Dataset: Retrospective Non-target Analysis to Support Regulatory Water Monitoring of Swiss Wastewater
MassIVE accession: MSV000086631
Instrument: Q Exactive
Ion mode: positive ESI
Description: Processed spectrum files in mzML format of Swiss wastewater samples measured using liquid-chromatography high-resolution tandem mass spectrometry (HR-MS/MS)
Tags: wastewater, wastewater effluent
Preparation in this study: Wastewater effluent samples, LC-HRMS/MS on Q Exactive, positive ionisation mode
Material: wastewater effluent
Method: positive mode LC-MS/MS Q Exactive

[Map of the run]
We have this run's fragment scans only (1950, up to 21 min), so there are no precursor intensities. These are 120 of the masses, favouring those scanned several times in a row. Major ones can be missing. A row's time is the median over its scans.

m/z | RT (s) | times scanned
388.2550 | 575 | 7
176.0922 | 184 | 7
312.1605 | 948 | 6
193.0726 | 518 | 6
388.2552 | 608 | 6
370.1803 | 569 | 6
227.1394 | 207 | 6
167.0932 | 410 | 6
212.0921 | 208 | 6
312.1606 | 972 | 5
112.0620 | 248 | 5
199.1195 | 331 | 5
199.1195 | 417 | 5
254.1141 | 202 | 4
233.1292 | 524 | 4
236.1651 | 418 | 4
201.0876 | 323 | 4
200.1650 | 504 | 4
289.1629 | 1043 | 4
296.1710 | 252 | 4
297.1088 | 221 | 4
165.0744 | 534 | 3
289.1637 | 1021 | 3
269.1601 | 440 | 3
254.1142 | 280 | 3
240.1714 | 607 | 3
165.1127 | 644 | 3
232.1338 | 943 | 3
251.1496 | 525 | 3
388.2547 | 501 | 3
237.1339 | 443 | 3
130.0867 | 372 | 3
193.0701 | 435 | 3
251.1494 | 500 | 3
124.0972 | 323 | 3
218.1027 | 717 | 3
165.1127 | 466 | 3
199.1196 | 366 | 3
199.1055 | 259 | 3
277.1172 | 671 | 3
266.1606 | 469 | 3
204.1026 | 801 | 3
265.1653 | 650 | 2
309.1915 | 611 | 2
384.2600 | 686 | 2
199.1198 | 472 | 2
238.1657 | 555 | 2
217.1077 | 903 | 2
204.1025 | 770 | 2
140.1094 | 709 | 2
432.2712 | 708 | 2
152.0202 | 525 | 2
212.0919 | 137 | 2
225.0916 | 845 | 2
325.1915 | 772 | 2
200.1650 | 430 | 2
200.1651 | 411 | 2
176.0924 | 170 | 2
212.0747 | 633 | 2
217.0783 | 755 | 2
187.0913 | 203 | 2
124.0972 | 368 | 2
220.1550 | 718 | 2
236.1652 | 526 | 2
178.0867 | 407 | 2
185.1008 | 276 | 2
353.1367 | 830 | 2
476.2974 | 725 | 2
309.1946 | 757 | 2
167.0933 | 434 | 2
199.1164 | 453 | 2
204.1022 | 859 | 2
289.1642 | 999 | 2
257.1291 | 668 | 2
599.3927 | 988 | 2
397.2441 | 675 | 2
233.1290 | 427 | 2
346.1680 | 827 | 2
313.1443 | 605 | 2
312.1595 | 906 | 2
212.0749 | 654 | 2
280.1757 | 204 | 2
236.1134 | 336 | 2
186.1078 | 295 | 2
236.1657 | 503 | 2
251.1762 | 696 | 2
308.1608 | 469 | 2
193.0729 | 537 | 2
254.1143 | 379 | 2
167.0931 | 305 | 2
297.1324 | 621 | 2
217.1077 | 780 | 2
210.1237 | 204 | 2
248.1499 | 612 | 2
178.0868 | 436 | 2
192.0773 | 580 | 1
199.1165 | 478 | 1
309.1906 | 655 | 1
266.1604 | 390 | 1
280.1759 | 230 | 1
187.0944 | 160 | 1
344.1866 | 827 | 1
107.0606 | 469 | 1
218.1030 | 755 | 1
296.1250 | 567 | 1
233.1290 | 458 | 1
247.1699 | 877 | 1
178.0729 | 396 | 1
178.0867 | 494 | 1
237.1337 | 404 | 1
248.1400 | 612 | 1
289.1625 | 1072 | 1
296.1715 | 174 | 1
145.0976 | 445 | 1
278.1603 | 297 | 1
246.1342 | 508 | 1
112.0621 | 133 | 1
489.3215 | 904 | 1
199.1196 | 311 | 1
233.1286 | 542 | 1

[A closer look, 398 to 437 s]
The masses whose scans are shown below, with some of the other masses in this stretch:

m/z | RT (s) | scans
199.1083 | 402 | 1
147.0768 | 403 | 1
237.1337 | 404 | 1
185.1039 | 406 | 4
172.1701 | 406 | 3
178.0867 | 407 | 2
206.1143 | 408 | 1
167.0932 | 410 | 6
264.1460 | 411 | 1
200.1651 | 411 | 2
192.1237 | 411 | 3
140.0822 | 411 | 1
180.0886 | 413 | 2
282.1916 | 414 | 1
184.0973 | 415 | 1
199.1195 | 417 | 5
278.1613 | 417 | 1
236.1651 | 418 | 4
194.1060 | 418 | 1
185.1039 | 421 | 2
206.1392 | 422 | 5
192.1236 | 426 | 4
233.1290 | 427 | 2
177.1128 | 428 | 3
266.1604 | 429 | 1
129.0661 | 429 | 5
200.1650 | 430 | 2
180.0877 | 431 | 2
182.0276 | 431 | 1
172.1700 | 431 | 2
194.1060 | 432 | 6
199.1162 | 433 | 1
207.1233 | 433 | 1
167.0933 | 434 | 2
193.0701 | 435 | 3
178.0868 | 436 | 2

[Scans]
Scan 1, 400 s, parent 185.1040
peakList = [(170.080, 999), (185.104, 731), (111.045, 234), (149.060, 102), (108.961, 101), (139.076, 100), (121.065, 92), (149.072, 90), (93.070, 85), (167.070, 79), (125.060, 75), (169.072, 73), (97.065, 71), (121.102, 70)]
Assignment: C7H13N4O2+; most likely C7H12N4O2 as [M+H]+. No structure assigned.
Peaks:
  169.072: C6H9N4O2+ loss of CH4
  170.080: C6H10N4O2+•
  185.104: C7H13N4O2+ precursor

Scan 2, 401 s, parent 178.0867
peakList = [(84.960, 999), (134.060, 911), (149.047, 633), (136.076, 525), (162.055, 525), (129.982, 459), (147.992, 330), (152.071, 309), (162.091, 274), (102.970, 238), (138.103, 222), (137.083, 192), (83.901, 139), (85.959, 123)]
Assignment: C10H12NO2+; most likely C10H11NO2 as [M+H]+. No structure assigned.
Peaks:
  134.060: C8H8NO+ loss of C2H4O
  136.076: C8H10NO+ loss of C2H2O
  137.083: C8H11NO+•
  149.047: C8H7NO2+•
  152.071: C8H10NO2+ loss of C2H2
  162.055: C9H8NO2+ loss of CH4

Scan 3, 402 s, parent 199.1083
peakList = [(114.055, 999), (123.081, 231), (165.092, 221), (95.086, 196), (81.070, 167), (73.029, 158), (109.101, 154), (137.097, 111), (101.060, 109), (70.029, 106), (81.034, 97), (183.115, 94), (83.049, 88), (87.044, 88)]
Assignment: C9H15N2O3+; most likely C9H14N2O3 as [M+H]+. No structure assigned. A better scan would help confirm this.
Peaks:
  70.029: C3H4NO+
  73.029: C3H5O2+
  81.034: C5H5O+
  81.070: C6H9+
  83.049: C5H7O+
  87.044: C4H7O2+
  95.086: C7H11+
  101.060: C5H9O2+ loss of C4H6N2O
  109.101: C8H13+ loss of CH2N2O3
  114.055: C5H8NO2+ loss of C4H7NO
  123.081: C8H11O+ loss of CH4N2O2

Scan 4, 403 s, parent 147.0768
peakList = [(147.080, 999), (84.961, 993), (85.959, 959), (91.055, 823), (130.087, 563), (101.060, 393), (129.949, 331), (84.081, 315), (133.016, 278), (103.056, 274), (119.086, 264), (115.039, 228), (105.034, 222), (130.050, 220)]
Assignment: C5H11N2O3+; most likely C5H10N2O3 as [M+H]+. No structure assigned.

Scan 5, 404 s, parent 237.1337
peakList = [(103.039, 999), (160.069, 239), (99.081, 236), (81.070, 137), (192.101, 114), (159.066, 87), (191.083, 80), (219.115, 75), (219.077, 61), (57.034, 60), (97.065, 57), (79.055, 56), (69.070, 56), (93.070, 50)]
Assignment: C10H21O6+; most likely C10H20O6 as [M+H]+. No structure assigned.
Peaks:
  57.034: C3H5O+
  69.070: C5H9+
  79.055: C6H7+
  81.070: C6H9+
  93.070: C7H9+
  97.065: C6H9O+
  99.081: C6H11O+
  103.039: C4H7O3+
  159.066: C7H11O4+

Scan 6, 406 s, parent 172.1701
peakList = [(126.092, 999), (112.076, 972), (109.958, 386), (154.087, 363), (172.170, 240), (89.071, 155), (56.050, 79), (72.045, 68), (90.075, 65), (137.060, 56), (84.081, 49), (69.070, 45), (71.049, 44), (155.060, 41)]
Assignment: Ion formula probably C10H22NO+. Some main peaks are unassigned, so the spectrum may be mixed.

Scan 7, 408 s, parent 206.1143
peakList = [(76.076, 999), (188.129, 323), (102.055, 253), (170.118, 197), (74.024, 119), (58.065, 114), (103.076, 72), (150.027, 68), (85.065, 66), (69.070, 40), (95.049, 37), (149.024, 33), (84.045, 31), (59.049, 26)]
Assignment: Ion formula probably C7H16N3O4+.
Peaks:
  58.065: C3H8N+
  69.070: C5H9+
  74.024: C2H4NO2+
  76.076: C3H10NO+
  85.065: C5H9O+
  102.055: C4H8NO2+
  103.076: C5H11O2+

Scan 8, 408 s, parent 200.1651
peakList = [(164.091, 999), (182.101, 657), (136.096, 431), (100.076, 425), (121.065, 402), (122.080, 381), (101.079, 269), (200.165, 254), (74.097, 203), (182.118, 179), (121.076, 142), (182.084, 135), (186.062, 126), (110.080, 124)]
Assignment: Ion formula probably C11H22NO2+. A better scan would help confirm this. Some main peaks are unassigned, so the spectrum may be mixed.

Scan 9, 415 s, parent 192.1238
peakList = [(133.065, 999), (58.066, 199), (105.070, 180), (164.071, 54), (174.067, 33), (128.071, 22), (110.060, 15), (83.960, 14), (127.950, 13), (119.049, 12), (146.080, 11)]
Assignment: Ion formula probably C8H18NO4+. The call may need more than this one scan.

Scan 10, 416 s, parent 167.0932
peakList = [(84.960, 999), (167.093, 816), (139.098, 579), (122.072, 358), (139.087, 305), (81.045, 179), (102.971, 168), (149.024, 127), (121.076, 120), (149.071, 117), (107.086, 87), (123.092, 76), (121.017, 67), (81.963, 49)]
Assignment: Ion formula probably C7H11N4O+.

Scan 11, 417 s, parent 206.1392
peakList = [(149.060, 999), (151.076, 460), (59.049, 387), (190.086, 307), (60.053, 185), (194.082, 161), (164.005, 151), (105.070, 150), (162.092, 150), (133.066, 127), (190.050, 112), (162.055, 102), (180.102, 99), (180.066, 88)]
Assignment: Ion formula probably C9H20NO4+. The call may need more than this one scan. Some main peaks are unassigned, so the spectrum may be mixed.

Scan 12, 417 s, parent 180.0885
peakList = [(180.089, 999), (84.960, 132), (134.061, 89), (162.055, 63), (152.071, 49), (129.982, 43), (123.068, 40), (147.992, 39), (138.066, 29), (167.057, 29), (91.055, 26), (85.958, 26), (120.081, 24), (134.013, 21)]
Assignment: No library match. Formula: undetermined. Small ions: 152.071 C8H10NO2+, 138.066 C6H8N3O+, 120.081 C8H10N+.

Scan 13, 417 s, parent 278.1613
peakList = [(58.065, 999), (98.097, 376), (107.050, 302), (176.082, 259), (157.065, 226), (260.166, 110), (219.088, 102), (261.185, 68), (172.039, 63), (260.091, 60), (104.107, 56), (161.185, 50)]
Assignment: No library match. Tentative formulas, best first: C12H24NO6+, score 0.18. Neutral losses: C3H9N to 219.088, C6H12O6 to 98.097. Small ions: 104.107 C5H14NO+, 98.097 C6H12N+, 58.065 C3H8N+.

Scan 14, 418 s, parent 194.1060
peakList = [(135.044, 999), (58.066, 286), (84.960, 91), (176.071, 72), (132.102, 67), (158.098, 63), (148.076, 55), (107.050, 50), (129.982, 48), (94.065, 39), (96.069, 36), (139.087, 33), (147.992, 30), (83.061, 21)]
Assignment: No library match. Formula: undetermined. Small ions: 58.066 C3H8N+.

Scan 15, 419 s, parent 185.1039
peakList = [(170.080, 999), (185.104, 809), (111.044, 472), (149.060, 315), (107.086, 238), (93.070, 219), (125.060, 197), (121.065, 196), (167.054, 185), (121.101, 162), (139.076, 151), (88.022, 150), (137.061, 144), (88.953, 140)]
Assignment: C7H13N4O2+; most likely C7H12N4O2 as [M+H]+. No structure assigned.

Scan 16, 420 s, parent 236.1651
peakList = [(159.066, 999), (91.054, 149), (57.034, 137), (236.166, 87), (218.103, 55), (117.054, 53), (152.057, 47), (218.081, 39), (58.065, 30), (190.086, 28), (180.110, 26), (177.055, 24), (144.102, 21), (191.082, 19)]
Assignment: The ion is C14H22NO2+. A better scan would help confirm this.

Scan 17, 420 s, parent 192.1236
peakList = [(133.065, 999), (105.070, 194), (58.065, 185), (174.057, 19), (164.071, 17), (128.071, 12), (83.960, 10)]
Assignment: Ion formula probably C8H18NO4+. The call may need more than this one scan.

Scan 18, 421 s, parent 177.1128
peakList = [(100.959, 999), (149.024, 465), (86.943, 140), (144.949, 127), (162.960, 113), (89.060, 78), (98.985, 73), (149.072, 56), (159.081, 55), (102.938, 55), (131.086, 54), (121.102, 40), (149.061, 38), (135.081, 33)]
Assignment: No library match. Formula: undetermined. Small ions: 89.060 C4H9O2+.

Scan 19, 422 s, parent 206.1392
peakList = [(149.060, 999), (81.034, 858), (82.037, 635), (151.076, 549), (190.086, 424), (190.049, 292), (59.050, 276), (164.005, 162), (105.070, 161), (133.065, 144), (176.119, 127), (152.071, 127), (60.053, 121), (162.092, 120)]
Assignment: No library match. Formula: undetermined. Small ions: 59.050 C3H7O+.

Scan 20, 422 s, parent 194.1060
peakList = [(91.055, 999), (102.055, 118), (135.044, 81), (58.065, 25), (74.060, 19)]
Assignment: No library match. Formula: undetermined.

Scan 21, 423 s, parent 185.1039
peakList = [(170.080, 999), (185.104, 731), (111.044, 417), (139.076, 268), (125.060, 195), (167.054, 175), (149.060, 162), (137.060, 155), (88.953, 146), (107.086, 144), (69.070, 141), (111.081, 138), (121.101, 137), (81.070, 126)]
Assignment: C7H13N4O2+; most likely C7H12N4O2 as [M+H]+. No structure assigned.

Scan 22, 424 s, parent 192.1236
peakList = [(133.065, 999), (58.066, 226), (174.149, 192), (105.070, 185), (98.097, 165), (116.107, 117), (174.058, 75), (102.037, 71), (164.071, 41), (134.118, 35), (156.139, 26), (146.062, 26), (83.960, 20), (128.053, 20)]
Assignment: Ion formula probably C8H18NO4+. The call may need more than this one scan.

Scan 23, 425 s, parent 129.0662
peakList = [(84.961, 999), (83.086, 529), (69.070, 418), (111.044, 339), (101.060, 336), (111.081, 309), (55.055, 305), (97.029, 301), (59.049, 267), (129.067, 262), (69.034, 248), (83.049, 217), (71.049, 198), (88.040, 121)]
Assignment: The ion is C5H9N2O2+.

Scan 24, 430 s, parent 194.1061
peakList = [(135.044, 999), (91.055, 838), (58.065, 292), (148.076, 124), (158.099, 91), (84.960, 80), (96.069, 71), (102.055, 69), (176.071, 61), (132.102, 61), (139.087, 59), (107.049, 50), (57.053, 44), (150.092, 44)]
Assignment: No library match. Formula: undetermined. Small ions: 148.076 C9H10NO+, 139.087 C7H11N2O+, 58.065 C3H8N+.

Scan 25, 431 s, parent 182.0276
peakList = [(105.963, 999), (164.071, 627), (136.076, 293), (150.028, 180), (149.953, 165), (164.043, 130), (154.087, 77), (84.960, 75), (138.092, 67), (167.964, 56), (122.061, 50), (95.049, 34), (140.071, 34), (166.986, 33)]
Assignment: Likely calcium adduct ion: CaC2H12N3O2S+.

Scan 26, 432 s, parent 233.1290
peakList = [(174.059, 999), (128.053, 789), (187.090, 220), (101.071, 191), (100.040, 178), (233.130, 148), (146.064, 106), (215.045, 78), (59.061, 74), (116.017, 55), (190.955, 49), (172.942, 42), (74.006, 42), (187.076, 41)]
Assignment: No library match. Formula: undetermined. Small ions: 101.071 C4H9N2O+, 100.040 C4H6NO2+, 59.061 C2H7N2+.

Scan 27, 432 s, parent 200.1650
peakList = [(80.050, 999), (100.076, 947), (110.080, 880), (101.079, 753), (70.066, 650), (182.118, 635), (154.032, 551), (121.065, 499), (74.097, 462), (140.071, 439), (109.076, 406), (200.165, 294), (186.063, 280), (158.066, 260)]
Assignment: Ion formula probably C11H22NO2+.

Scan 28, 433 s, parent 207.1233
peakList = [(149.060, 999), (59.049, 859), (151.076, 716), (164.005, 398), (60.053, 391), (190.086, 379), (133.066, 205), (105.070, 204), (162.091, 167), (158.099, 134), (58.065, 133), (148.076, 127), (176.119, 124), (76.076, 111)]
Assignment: Ion formula probably C9H19O5+. Some main peaks are unassigned, so the spectrum may be mixed.

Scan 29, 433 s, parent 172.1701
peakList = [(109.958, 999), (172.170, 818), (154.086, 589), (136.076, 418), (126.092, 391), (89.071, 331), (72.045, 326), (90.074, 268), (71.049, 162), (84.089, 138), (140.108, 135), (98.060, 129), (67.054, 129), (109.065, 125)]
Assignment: Ion formula probably C10H22NO+.

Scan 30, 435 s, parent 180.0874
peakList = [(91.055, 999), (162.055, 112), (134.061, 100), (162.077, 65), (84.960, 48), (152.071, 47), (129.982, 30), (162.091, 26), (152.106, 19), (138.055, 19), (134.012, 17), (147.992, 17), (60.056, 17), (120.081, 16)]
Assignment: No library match. Formula: undetermined. Small ions: 162.077 C6H12NO4+.

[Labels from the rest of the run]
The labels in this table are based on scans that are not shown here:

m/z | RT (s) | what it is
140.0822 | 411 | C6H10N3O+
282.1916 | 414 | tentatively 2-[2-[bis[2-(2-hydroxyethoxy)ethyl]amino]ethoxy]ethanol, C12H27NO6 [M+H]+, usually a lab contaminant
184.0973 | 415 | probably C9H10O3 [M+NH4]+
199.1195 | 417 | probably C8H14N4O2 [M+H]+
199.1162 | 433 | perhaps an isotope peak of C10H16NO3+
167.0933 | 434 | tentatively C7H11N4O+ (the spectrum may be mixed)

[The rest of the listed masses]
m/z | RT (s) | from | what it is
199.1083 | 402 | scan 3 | probably C9H14N2O3 [M+H]+
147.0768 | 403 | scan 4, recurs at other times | probably C5H10N2O3 [M+H]+ (perhaps background, or a peak's tail)
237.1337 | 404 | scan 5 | probably C10H20O6 [M+H]+
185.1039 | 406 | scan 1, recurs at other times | probably C7H12N4O2 [M+H]+ (perhaps background, or a peak's tail)
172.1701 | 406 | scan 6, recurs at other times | tentatively C10H22NO+ (the spectrum may be mixed) (perhaps background, or a peak's tail)
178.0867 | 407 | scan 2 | probably C10H11NO2 [M+H]+
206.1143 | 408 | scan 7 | tentatively C7H16N3O4+
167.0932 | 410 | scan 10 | tentatively C7H11N4O+
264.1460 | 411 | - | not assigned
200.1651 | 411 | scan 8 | tentatively C11H22NO2+ (the spectrum may be mixed)
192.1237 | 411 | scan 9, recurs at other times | tentatively C8H18NO4+ (perhaps background, or a peak's tail)
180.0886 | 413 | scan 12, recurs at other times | not assigned (perhaps background, or a peak's tail)
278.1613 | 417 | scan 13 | not assigned
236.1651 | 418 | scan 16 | probably C14H22NO2+
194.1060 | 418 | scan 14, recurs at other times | not assigned (perhaps background, or a peak's tail)
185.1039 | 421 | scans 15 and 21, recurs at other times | probably C7H12N4O2 [M+H]+ (perhaps background, or a peak's tail)
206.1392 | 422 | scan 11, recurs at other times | tentatively C9H20NO4+ (the spectrum may be mixed) (perhaps background, or a peak's tail)
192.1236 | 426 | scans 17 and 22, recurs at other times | tentatively C8H18NO4+ (perhaps background, or a peak's tail)
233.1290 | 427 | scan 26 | not assigned
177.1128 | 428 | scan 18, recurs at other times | not assigned (perhaps background, or a peak's tail)
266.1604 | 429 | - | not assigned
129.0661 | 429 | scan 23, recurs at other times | probably C5H9N2O2+ (perhaps background, or a peak's tail)
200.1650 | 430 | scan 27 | tentatively C11H22NO2+
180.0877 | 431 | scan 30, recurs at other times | not assigned (perhaps background, or a peak's tail)
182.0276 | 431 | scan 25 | probably a calcium adduct ion
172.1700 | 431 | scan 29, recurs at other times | tentatively C10H22NO+ (perhaps background, or a peak's tail)
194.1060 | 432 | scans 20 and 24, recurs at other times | not assigned (perhaps background, or a peak's tail)
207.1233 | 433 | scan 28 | tentatively C9H19O5+ (the spectrum may be mixed)
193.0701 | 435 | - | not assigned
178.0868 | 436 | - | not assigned